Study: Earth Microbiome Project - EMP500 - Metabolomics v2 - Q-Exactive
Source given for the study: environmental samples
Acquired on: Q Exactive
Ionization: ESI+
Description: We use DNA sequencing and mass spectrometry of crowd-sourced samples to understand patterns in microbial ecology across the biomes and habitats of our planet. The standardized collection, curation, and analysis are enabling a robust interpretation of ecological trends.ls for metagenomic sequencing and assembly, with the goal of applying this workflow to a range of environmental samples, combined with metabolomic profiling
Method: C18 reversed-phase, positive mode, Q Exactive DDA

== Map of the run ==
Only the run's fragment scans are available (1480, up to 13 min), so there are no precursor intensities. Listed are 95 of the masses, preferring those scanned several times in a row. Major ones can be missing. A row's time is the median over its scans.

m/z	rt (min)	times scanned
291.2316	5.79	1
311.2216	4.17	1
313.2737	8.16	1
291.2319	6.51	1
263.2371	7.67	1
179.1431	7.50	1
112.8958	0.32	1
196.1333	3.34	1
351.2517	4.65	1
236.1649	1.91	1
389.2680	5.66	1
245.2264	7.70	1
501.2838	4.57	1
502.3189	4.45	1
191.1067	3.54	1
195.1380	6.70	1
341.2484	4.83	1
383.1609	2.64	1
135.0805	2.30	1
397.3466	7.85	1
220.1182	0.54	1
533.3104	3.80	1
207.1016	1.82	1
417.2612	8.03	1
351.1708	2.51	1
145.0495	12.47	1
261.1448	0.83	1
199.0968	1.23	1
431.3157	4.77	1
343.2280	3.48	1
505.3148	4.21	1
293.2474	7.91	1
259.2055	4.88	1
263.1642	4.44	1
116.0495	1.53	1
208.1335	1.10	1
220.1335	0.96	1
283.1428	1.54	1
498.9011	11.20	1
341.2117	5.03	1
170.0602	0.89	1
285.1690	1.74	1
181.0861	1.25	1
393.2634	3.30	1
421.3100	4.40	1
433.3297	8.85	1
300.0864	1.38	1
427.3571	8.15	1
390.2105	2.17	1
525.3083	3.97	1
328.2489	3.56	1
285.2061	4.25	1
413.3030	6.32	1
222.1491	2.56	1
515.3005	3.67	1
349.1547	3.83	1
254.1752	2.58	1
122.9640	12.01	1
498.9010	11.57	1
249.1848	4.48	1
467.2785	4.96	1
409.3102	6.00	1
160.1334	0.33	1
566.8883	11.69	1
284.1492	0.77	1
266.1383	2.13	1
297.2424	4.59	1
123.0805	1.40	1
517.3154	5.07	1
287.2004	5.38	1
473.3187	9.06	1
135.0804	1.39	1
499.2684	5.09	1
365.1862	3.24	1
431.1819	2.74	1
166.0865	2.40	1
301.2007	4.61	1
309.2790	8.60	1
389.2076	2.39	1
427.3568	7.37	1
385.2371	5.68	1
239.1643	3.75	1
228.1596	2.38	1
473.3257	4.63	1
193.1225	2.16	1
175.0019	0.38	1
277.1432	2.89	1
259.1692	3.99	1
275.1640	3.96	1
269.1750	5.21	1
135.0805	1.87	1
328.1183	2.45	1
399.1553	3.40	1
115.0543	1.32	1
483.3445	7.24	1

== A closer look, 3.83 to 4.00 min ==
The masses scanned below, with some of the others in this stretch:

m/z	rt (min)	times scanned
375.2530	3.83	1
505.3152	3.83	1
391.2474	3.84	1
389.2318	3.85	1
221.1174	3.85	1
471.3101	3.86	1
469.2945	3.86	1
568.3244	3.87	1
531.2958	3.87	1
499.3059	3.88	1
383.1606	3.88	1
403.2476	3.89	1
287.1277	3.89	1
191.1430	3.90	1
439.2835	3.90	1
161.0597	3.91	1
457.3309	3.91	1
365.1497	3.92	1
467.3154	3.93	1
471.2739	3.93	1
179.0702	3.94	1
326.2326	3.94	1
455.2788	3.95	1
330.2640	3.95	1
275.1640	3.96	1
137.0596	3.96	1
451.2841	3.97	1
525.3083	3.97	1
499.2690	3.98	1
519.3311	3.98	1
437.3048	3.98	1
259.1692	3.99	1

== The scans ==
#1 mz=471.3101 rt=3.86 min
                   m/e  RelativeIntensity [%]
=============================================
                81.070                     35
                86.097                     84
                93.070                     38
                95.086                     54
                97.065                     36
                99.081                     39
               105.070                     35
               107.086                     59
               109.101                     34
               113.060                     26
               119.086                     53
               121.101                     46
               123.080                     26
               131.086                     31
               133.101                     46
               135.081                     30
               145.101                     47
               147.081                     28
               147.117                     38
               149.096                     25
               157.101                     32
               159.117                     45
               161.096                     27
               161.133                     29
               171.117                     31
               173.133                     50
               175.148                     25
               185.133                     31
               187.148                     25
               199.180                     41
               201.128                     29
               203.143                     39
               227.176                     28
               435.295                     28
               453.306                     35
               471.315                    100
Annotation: Low-mass fragments fit 171.117 C13H15+, 149.096 C10H13O+, 119.086 C9H11+, 113.060 C6H9O2+, 109.101 C8H13+, 107.086 C8H11+, 105.070 C8H9+, 99.081 C6H11O+, 97.065 C6H9O+, 95.086 C7H11+, 93.070 C7H9+, 86.097 C5H12N+, 81.070 C6H9+.

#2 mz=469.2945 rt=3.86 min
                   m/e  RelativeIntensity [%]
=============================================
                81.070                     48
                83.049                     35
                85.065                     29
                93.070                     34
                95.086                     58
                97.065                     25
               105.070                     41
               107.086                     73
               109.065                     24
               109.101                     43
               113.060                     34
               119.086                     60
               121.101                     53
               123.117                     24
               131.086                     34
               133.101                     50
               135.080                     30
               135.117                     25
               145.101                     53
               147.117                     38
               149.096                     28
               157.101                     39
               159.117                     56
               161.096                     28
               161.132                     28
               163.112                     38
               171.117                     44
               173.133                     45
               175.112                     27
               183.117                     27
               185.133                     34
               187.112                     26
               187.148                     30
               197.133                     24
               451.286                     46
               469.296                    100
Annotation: Ion formula C29H41O5+; adduct and structure open. Estimated probability 1.00.
Annotated peaks:
  m/z 469.296 C29H41O5+ precursor
  m/z 451.286 C29H39O4+
  m/z 197.133 C15H17+
  m/z 187.148 C14H19+
  m/z 187.112 C13H15O+
  m/z 185.133 C14H17+
  m/z 183.117 C14H15+
  m/z 175.112 C12H15O+
  m/z 171.117 C13H15+
  m/z 163.112 C11H15O+
  m/z 161.096 C11H13O+
  m/z 149.096 C10H13O+
  m/z 119.086 C9H11+
  m/z 113.060 C6H9O2+
  m/z 109.101 C8H13+
  m/z 109.065 C7H9O+
  m/z 107.086 C8H11+
  m/z 105.070 C8H9+
  m/z 97.065 C6H9O+
  m/z 95.086 C7H11+
  m/z 93.070 C7H9+
  m/z 85.065 C5H9O+
  m/z 83.049 C5H7O+
  m/z 81.070 C6H9+

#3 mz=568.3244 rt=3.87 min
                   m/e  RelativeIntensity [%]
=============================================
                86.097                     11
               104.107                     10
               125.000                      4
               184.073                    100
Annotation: A weak lead: PC 18:1;O2, C26H50NO10P, [M+H]+. Estimated probability 0.89.
Annotated peaks:
  m/z 184.073 C5H15NO4P+
  m/z 125.000 C2H6O4P+
  m/z 104.107 C5H14NO+
  m/z 86.097 C5H12N+

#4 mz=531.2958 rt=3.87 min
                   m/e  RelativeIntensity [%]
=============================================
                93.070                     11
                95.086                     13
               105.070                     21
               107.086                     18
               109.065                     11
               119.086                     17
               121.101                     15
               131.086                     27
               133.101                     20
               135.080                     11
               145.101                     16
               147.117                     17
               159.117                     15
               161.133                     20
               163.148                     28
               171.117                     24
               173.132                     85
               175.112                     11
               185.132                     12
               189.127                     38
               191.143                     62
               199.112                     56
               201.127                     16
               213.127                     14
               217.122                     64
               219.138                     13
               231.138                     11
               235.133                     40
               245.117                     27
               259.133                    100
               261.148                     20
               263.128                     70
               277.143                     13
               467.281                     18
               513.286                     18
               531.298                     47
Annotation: Tentative composition C30H43O8+. Estimated probability 0.73.
Annotated peaks:
  m/z 531.298 C30H43O8+ precursor
  m/z 513.286 C30H41O7+
  m/z 277.143 C16H21O4+
  m/z 263.128 C15H19O4+
  m/z 261.148 C16H21O3+
  m/z 259.133 C16H19O3+
  m/z 245.117 C15H17O3+
  m/z 235.133 C14H19O3+
  m/z 231.138 C15H19O2+
  m/z 219.138 C14H19O2+
  m/z 217.122 C14H17O2+
  m/z 213.127 C15H17O+
  m/z 201.127 C14H17O+
  m/z 199.112 C14H15O+
  m/z 191.143 C13H19O+
  m/z 189.127 C13H17O+
  m/z 185.132 C14H17+
  m/z 175.112 C12H15O+
  m/z 171.117 C13H15+
  m/z 163.148 C12H19+
  m/z 119.086 C9H11+
  m/z 109.065 C7H9O+
  m/z 107.086 C8H11+
  m/z 105.070 C8H9+
  m/z 95.086 C7H11+
  m/z 93.070 C7H9+

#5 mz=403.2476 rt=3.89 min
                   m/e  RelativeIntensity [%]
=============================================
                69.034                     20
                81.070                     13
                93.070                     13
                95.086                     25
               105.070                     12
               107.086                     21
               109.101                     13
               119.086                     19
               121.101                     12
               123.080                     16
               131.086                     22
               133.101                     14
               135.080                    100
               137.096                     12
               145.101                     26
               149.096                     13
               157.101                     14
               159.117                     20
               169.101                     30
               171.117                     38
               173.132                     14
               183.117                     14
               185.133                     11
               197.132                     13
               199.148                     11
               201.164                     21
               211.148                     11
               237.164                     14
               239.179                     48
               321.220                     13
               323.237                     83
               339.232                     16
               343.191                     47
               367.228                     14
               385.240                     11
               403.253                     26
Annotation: Ion C24H35O5+, likely [M+H]+ of C24H34O5; structure open. Estimated probability 0.82.
Annotated peaks:
  m/z 367.228 C24H31O3+
  m/z 343.191 C21H27O4+
  m/z 339.232 C23H31O2+
  m/z 323.237 C23H31O+
  m/z 321.220 C23H29O+
  m/z 239.179 C18H23+
  m/z 237.164 C18H21+
  m/z 211.148 C16H19+
  m/z 201.164 C15H21+
  m/z 199.148 C15H19+
  m/z 197.132 C15H17+
  m/z 185.133 C14H17+
  m/z 183.117 C14H15+
  m/z 171.117 C13H15+
  m/z 169.101 C13H13+
  m/z 149.096 C10H13O+
  m/z 137.096 C9H13O+
  m/z 119.086 C9H11+
  m/z 109.101 C8H13+
  m/z 107.086 C8H11+
  m/z 105.070 C8H9+
  m/z 95.086 C7H11+
  m/z 93.070 C7H9+
  m/z 81.070 C6H9+
  m/z 69.034 C4H5O+

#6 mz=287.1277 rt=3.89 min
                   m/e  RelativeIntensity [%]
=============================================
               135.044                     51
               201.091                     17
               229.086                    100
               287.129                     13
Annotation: Ion formula C17H19O4+; adduct and structure open. Estimated probability 0.98.
Annotated peaks:
  m/z 287.129 C17H19O4+ precursor
  m/z 229.086 C14H13O3+
  m/z 201.091 C13H13O2+
  m/z 135.044 C8H7O2+

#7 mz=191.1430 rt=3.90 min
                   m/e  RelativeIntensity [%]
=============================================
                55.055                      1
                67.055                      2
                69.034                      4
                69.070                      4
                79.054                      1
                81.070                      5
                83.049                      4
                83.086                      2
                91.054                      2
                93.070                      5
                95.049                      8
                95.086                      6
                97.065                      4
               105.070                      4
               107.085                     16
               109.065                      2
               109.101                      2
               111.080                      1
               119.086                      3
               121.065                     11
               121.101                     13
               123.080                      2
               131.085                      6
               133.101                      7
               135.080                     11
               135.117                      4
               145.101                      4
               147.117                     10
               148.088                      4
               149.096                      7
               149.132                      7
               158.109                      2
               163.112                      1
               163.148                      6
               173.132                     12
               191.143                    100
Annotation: Ion formula C13H19O+; adduct and structure open. Estimated probability 1.00.
Annotated peaks:
  m/z 191.143 C13H19O+ precursor
  m/z 163.148 C12H19+
  m/z 163.112 C11H15O+
  m/z 158.109 C12H14+•
  m/z 149.132 C11H17+
  m/z 149.096 C10H13O+
  m/z 148.088 C10H12O+•
  m/z 121.065 C8H9O+
  m/z 119.086 C9H11+
  m/z 111.080 C7H11O+
  m/z 109.101 C8H13+
  m/z 109.065 C7H9O+
  m/z 107.085 C8H11+
  m/z 105.070 C8H9+
  m/z 97.065 C6H9O+
  m/z 95.086 C7H11+
  m/z 95.049 C6H7O+
  m/z 93.070 C7H9+
  m/z 91.054 C7H7+
  m/z 83.086 C6H11+
  m/z 83.049 C5H7O+
  m/z 81.070 C6H9+
  m/z 79.054 C6H7+
  m/z 69.070 C5H9+
  m/z 69.034 C4H5O+
  m/z 67.055 C5H7+
  m/z 55.055 C4H7+

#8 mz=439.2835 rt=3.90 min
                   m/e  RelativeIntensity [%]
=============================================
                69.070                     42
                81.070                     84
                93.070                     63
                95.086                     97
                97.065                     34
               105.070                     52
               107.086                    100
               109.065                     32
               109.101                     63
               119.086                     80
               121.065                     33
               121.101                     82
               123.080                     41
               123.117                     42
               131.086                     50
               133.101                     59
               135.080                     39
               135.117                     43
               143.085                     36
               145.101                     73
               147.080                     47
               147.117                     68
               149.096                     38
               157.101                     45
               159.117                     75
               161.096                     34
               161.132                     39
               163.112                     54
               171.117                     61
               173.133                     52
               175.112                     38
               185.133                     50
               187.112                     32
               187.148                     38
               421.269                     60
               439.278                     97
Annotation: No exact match. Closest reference: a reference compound, CC1(C(=O)O)CCC2(C)CCC3(C)C(=C2C1)CC(=O)C1C2(C)CCC(=O)C(C)(C)C2CCC13C ([M+H]+ 469.3312), shifted by -30.0470 (-C2H6). Likely C28H38O4, observed as [M+H]+. The scaffold is a hypothesis.
Annotated peaks:
  m/z 187.148 C14H19+
  m/z 187.112 C13H15O+
  m/z 175.112 C12H15O+
  m/z 171.117 C13H15+
  m/z 163.112 C11H15O+
  m/z 161.096 C11H13O+
  m/z 149.096 C10H13O+
  m/z 147.080 C10H11O+
  m/z 143.085 C11H11+
  m/z 121.065 C8H9O+
  m/z 119.086 C9H11+
  m/z 109.101 C8H13+
  m/z 109.065 C7H9O+
  m/z 107.086 C8H11+
  m/z 105.070 C8H9+
  m/z 95.086 C7H11+
  m/z 93.070 C7H9+
  m/z 81.070 C6H9+
  m/z 69.070 C5H9+

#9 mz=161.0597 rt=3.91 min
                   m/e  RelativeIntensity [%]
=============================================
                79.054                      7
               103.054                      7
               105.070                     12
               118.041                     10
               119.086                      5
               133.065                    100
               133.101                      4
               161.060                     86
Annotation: Ion C10H9O2+, likely [M+H-H2O]+ of C10H10O3; structure open. Estimated probability 0.81.
Possible structures for C10H10O3 [M+H-H2O]+ (probability):
  0.10 3-Methoxycinnamic acid, COc1cccc(C=CC(=O)O)c1
  0.90 none of these
Annotated peaks:
  m/z 161.060 C10H9O2+ precursor
  m/z 133.065 C9H9O+
  m/z 118.041 C8H6O+•
  m/z 105.070 C8H9+
  m/z 103.054 C8H7+
  m/z 79.054 C6H7+

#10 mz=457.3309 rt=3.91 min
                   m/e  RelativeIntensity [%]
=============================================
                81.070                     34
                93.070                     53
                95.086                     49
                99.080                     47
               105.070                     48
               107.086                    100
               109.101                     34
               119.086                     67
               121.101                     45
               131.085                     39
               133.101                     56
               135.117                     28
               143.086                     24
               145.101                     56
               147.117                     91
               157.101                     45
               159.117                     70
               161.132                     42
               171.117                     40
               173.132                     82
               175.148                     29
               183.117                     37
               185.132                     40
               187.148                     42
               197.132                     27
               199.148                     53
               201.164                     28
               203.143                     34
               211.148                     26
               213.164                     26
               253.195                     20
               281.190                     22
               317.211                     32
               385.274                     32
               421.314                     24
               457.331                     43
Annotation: Ion formula C29H45O4+; adduct and structure open. Estimated probability 1.00.
Annotated peaks:
  m/z 457.331 C29H45O4+ precursor
  m/z 385.274 C25H37O3+
  m/z 317.211 C20H29O3+
  m/z 281.190 C20H25O+
  m/z 253.195 C19H25+
  m/z 213.164 C16H21+
  m/z 211.148 C16H19+
  m/z 203.143 C14H19O+
  m/z 201.164 C15H21+
  m/z 199.148 C15H19+
  m/z 197.132 C15H17+
  m/z 187.148 C14H19+
  m/z 185.132 C14H17+
  m/z 183.117 C14H15+
  m/z 175.148 C13H19+
  m/z 171.117 C13H15+
  m/z 143.086 C11H11+
  m/z 119.086 C9H11+
  m/z 109.101 C8H13+
  m/z 107.086 C8H11+
  m/z 105.070 C8H9+
  m/z 99.080 C6H11O+
  m/z 95.086 C7H11+
  m/z 93.070 C7H9+
  m/z 81.070 C6H9+

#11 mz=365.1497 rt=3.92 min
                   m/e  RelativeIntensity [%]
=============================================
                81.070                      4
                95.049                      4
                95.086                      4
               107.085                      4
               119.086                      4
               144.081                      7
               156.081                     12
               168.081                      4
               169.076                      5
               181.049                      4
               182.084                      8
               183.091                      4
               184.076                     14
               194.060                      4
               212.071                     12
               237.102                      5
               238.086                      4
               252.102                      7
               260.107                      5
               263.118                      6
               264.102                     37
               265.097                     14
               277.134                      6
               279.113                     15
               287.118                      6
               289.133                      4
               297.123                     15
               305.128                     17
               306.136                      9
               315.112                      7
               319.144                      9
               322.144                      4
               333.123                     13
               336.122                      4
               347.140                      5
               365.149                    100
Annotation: Level 4: C21H21N2O4+.
Annotated peaks:
  m/z 365.149 C21H21N2O4+ precursor
  m/z 347.140 C21H19N2O3+
  m/z 336.122 C20H18NO4+
  m/z 333.123 C20H17N2O3+
  m/z 322.144 C20H20NO3+
  m/z 319.144 C20H19N2O2+
  m/z 315.112 C20H15N2O2+
  m/z 306.136 C19H18N2O2+•
  m/z 305.128 C19H17N2O2+
  m/z 297.123 C17H17N2O3+
  m/z 289.133 C19H17N2O+
  m/z 287.118 C19H15N2O+
  m/z 279.113 C17H15N2O2+
  m/z 277.134 C18H17N2O+
  m/z 265.097 C16H13N2O2+
  m/z 264.102 C17H14NO2+
  m/z 263.118 C17H15N2O+
  m/z 260.107 C18H14NO+
  m/z 252.102 C16H14NO2+
  m/z 238.086 C15H12NO2+
  m/z 237.102 C15H13N2O+
  m/z 212.071 C13H10NO2+
  m/z 194.060 C13H8NO+
  m/z 184.076 C12H10NO+
  m/z 183.091 C12H11N2+
  m/z 182.084 C12H10N2+•
  m/z 181.049 C9H9O4+
  m/z 169.076 C11H9N2+
  m/z 168.081 C12H10N+
  m/z 156.081 C11H10N+
  m/z 144.081 C10H10N+
  m/z 119.086 C9H11+
  m/z 107.085 C8H11+
  m/z 95.086 C7H11+
  m/z 95.049 C6H7O+
  m/z 81.070 C6H9+

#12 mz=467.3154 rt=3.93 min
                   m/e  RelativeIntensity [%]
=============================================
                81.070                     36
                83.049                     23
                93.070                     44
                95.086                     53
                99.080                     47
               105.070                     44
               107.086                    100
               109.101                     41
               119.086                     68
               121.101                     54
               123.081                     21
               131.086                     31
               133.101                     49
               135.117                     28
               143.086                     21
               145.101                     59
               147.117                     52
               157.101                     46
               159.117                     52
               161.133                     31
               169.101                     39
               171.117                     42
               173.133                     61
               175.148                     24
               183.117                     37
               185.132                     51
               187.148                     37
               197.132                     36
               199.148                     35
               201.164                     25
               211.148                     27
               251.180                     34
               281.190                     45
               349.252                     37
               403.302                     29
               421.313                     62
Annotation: Ion formula C30H43O4+; adduct and structure open. Estimated probability 1.00.
Annotated peaks:
  m/z 349.252 C25H33O+
  m/z 281.190 C20H25O+
  m/z 251.180 C19H23+
  m/z 211.148 C16H19+
  m/z 201.164 C15H21+
  m/z 199.148 C15H19+
  m/z 197.132 C15H17+
  m/z 187.148 C14H19+
  m/z 185.132 C14H17+
  m/z 183.117 C14H15+
  m/z 175.148 C13H19+
  m/z 171.117 C13H15+
  m/z 169.101 C13H13+
  m/z 143.086 C11H11+
  m/z 119.086 C9H11+
  m/z 109.101 C8H13+
  m/z 107.086 C8H11+
  m/z 105.070 C8H9+
  m/z 99.080 C6H11O+
  m/z 95.086 C7H11+
  m/z 93.070 C7H9+
  m/z 83.049 C5H7O+
  m/z 81.070 C6H9+

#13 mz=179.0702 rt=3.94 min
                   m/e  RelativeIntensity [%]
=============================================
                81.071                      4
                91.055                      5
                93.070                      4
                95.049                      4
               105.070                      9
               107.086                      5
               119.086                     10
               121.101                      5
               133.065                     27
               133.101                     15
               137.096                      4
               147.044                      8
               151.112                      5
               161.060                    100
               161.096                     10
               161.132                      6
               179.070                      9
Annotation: Comes out with scan 9, and together they fit one molecule, C10H10O3, as [M+H-H2O]+ there and [M+H]+ here. So this ion is probably C10H11O3+.
Annotated peaks:
  m/z 179.070 C10H11O3+ precursor
  m/z 161.060 C10H9O2+
  m/z 147.044 C9H7O2+
  m/z 133.065 C9H9O+
  m/z 107.086 C8H11+
  m/z 105.070 C8H9+
  m/z 95.049 C6H7O+
  m/z 93.070 C7H9+
  m/z 91.055 C7H7+

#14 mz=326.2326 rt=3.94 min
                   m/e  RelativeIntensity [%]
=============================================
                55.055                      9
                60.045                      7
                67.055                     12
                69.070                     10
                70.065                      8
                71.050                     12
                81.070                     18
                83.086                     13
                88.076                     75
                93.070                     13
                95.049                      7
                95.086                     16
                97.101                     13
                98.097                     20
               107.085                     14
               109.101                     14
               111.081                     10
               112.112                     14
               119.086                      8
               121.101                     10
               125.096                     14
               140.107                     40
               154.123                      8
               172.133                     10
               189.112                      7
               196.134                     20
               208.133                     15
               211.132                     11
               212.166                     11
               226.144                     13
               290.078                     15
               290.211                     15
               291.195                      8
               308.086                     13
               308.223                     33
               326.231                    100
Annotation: Ion C18H32NO4+, likely [M+H]+ of C18H31NO4; structure open. Estimated probability 0.70.
Annotated peaks:
  m/z 326.231 C18H32NO4+ precursor
  m/z 308.223 C18H30NO3+
  m/z 291.195 C18H27O3+
  m/z 290.211 C18H28NO2+
  m/z 226.144 C12H20NO3+
  m/z 211.132 C12H19O3+
  m/z 208.133 C12H18NO2+
  m/z 196.134 C11H18NO2+
  m/z 189.112 C9H17O4+
  m/z 172.133 C9H18NO2+
  m/z 154.123 C9H16NO+
  m/z 140.107 C8H14NO+
  m/z 125.096 C8H13O+
  m/z 119.086 C9H11+
  m/z 112.112 C7H14N+
  m/z 111.081 C7H11O+
  m/z 109.101 C8H13+
  m/z 107.085 C8H11+
  m/z 98.097 C6H12N+
  m/z 97.101 C7H13+
  m/z 95.086 C7H11+
  m/z 95.049 C6H7O+
  m/z 93.070 C7H9+
  m/z 88.076 C4H10NO+
  m/z 83.086 C6H11+
  m/z 81.070 C6H9+
  m/z 71.050 C4H7O+
  m/z 70.065 C4H8N+
  m/z 69.070 C5H9+
  m/z 67.055 C5H7+
  m/z 60.045 C2H6NO+
  m/z 55.055 C4H7+

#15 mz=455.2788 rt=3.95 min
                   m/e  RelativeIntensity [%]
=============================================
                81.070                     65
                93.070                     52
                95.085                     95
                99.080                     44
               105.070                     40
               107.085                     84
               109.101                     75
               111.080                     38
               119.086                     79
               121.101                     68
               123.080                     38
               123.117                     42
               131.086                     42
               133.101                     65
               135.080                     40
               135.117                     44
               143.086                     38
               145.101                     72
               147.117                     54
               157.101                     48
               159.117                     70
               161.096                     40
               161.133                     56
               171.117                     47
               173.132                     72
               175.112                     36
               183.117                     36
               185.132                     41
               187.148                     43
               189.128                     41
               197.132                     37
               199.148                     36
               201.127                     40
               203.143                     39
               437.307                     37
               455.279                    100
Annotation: Tentative composition C28H39O5+. Estimated probability 0.90.
Annotated peaks:
  m/z 455.279 C28H39O5+ precursor
  m/z 203.143 C14H19O+
  m/z 201.127 C14H17O+
  m/z 199.148 C15H19+
  m/z 197.132 C15H17+
  m/z 189.128 C13H17O+
  m/z 187.148 C14H19+
  m/z 185.132 C14H17+
  m/z 183.117 C14H15+
  m/z 175.112 C12H15O+
  m/z 171.117 C13H15+
  m/z 161.096 C11H13O+
  m/z 143.086 C11H11+
  m/z 119.086 C9H11+
  m/z 111.080 C7H11O+
  m/z 109.101 C8H13+
  m/z 107.085 C8H11+
  m/z 105.070 C8H9+
  m/z 99.080 C6H11O+
  m/z 95.085 C7H11+
  m/z 93.070 C7H9+
  m/z 81.070 C6H9+

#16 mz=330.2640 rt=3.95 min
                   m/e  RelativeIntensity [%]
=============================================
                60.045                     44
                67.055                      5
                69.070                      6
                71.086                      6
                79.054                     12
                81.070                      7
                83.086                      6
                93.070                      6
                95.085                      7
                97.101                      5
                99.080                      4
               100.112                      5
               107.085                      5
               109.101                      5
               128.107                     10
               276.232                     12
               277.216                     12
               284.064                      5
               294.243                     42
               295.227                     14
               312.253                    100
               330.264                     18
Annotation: Ion formula C18H36NO4+; adduct and structure open. Estimated probability 1.00.
Annotated peaks:
  m/z 330.264 C18H36NO4+ precursor
  m/z 312.253 C18H34NO3+
  m/z 295.227 C18H31O3+
  m/z 294.243 C18H32NO2+
  m/z 277.216 C18H29O2+
  m/z 276.232 C18H30NO+
  m/z 128.107 C7H14NO+
  m/z 109.101 C8H13+
  m/z 107.085 C8H11+
  m/z 100.112 C6H14N+
  m/z 99.080 C6H11O+
  m/z 97.101 C7H13+
  m/z 95.085 C7H11+
  m/z 93.070 C7H9+
  m/z 83.086 C6H11+
  m/z 81.070 C6H9+
  m/z 79.054 C6H7+
  m/z 71.086 C5H11+
  m/z 69.070 C5H9+
  m/z 67.055 C5H7+
  m/z 60.045 C2H6NO+

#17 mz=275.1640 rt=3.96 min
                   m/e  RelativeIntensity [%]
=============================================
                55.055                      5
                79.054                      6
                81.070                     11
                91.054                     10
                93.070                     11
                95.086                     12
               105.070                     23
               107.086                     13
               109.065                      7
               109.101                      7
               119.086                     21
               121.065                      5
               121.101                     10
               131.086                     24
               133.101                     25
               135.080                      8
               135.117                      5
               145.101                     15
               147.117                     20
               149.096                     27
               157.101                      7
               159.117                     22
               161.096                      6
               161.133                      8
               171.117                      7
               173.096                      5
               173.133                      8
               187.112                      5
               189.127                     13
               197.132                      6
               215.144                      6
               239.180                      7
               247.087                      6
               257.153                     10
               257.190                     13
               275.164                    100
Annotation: Ion formula C17H23O3+; adduct and structure open. Estimated probability 0.97.
Annotated peaks:
  m/z 275.164 C17H23O3+ precursor
  m/z 257.153 C17H21O2+
  m/z 215.144 C15H19O+
  m/z 197.132 C15H17+
  m/z 189.127 C13H17O+
  m/z 187.112 C13H15O+
  m/z 173.096 C12H13O+
  m/z 171.117 C13H15+
  m/z 161.096 C11H13O+
  m/z 149.096 C10H13O+
  m/z 121.065 C8H9O+
  m/z 119.086 C9H11+
  m/z 109.101 C8H13+
  m/z 109.065 C7H9O+
  m/z 107.086 C8H11+
  m/z 105.070 C8H9+
  m/z 95.086 C7H11+
  m/z 93.070 C7H9+
  m/z 91.054 C7H7+
  m/z 81.070 C6H9+
  m/z 79.054 C6H7+
  m/z 55.055 C4H7+

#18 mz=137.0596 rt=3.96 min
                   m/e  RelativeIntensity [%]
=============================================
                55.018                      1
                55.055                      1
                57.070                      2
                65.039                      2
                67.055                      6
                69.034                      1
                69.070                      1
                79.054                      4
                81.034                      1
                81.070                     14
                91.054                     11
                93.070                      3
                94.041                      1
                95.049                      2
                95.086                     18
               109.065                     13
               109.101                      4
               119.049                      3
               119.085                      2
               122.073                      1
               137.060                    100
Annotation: Ion C8H9O2+, likely [M+H]+ of C8H8O2; structure open. Estimated probability 0.80.
Annotated peaks:
  m/z 137.060 C8H9O2+ precursor
  m/z 119.049 C8H7O+
  m/z 109.065 C7H9O+
  m/z 95.049 C6H7O+
  m/z 93.070 C7H9+
  m/z 91.054 C7H7+
  m/z 81.070 C6H9+
  m/z 81.034 C5H5O+
  m/z 79.054 C6H7+
  m/z 69.034 C4H5O+
  m/z 67.055 C5H7+
  m/z 65.039 C5H5+
  m/z 55.055 C4H7+
  m/z 55.018 C3H3O+

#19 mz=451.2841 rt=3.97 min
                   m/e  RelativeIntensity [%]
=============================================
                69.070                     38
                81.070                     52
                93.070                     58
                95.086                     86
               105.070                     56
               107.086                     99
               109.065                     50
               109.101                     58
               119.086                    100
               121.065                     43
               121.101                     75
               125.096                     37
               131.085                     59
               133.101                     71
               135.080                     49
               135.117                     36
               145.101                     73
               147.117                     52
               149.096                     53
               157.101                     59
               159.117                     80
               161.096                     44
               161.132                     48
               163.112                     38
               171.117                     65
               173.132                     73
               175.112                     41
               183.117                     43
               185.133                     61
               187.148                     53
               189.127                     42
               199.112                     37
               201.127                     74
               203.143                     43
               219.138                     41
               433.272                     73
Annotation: Tentative composition C29H39O4+. Estimated probability 0.82.
Annotated peaks:
  m/z 219.138 C14H19O2+
  m/z 203.143 C14H19O+
  m/z 201.127 C14H17O+
  m/z 199.112 C14H15O+
  m/z 189.127 C13H17O+
  m/z 187.148 C14H19+
  m/z 185.133 C14H17+
  m/z 183.117 C14H15+
  m/z 175.112 C12H15O+
  m/z 171.117 C13H15+
  m/z 163.112 C11H15O+
  m/z 161.096 C11H13O+
  m/z 149.096 C10H13O+
  m/z 125.096 C8H13O+
  m/z 121.065 C8H9O+
  m/z 119.086 C9H11+
  m/z 109.101 C8H13+
  m/z 109.065 C7H9O+
  m/z 107.086 C8H11+
  m/z 105.070 C8H9+
  m/z 95.086 C7H11+
  m/z 93.070 C7H9+
  m/z 81.070 C6H9+
  m/z 69.070 C5H9+

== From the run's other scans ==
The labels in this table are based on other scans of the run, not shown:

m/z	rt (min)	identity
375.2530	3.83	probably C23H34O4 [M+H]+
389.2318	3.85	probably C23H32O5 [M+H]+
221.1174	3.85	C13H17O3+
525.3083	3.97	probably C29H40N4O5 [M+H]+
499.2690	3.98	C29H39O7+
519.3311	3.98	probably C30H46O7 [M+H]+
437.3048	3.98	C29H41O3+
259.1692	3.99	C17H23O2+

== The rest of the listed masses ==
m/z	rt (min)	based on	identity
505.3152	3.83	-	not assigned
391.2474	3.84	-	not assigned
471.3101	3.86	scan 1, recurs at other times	not assigned (perhaps background, or a peak's tail)
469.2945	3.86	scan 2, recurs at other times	C29H41O5+ (perhaps background, or a peak's tail)
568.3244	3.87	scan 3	tentatively PC 18:1;O2, C26H50NO10P [M+H]+
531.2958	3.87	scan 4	tentatively C30H43O8+
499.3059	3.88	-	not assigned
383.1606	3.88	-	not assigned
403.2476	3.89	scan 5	probably C24H34O5 [M+H]+
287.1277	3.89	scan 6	C17H19O4+
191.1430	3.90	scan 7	C13H19O+
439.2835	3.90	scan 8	probably C28H38O4 [M+H]+
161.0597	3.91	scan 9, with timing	probably [M+H-H2O]+ of the molecule that gives 179.0702 (C10H10O3)
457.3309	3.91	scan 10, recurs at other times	C29H45O4+ (perhaps background, or a peak's tail)
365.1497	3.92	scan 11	C21H21N2O4+
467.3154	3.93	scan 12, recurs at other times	C30H43O4+ (perhaps background, or a peak's tail)
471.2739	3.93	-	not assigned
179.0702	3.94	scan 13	probably C10H10O3 [M+H]+
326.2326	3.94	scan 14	probably C18H31NO4 [M+H]+
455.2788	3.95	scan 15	tentatively C28H39O5+
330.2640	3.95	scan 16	C18H36NO4+
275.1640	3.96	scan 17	C17H23O3+
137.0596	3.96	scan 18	probably C8H8O2 [M+H]+
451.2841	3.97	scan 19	tentatively C29H39O4+

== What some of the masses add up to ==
- At 3.94 min, 2 masses probably come from one molecule, C10H10O3: 179.0702 [M+H]+ and 161.0597 [M+H-H2O]+.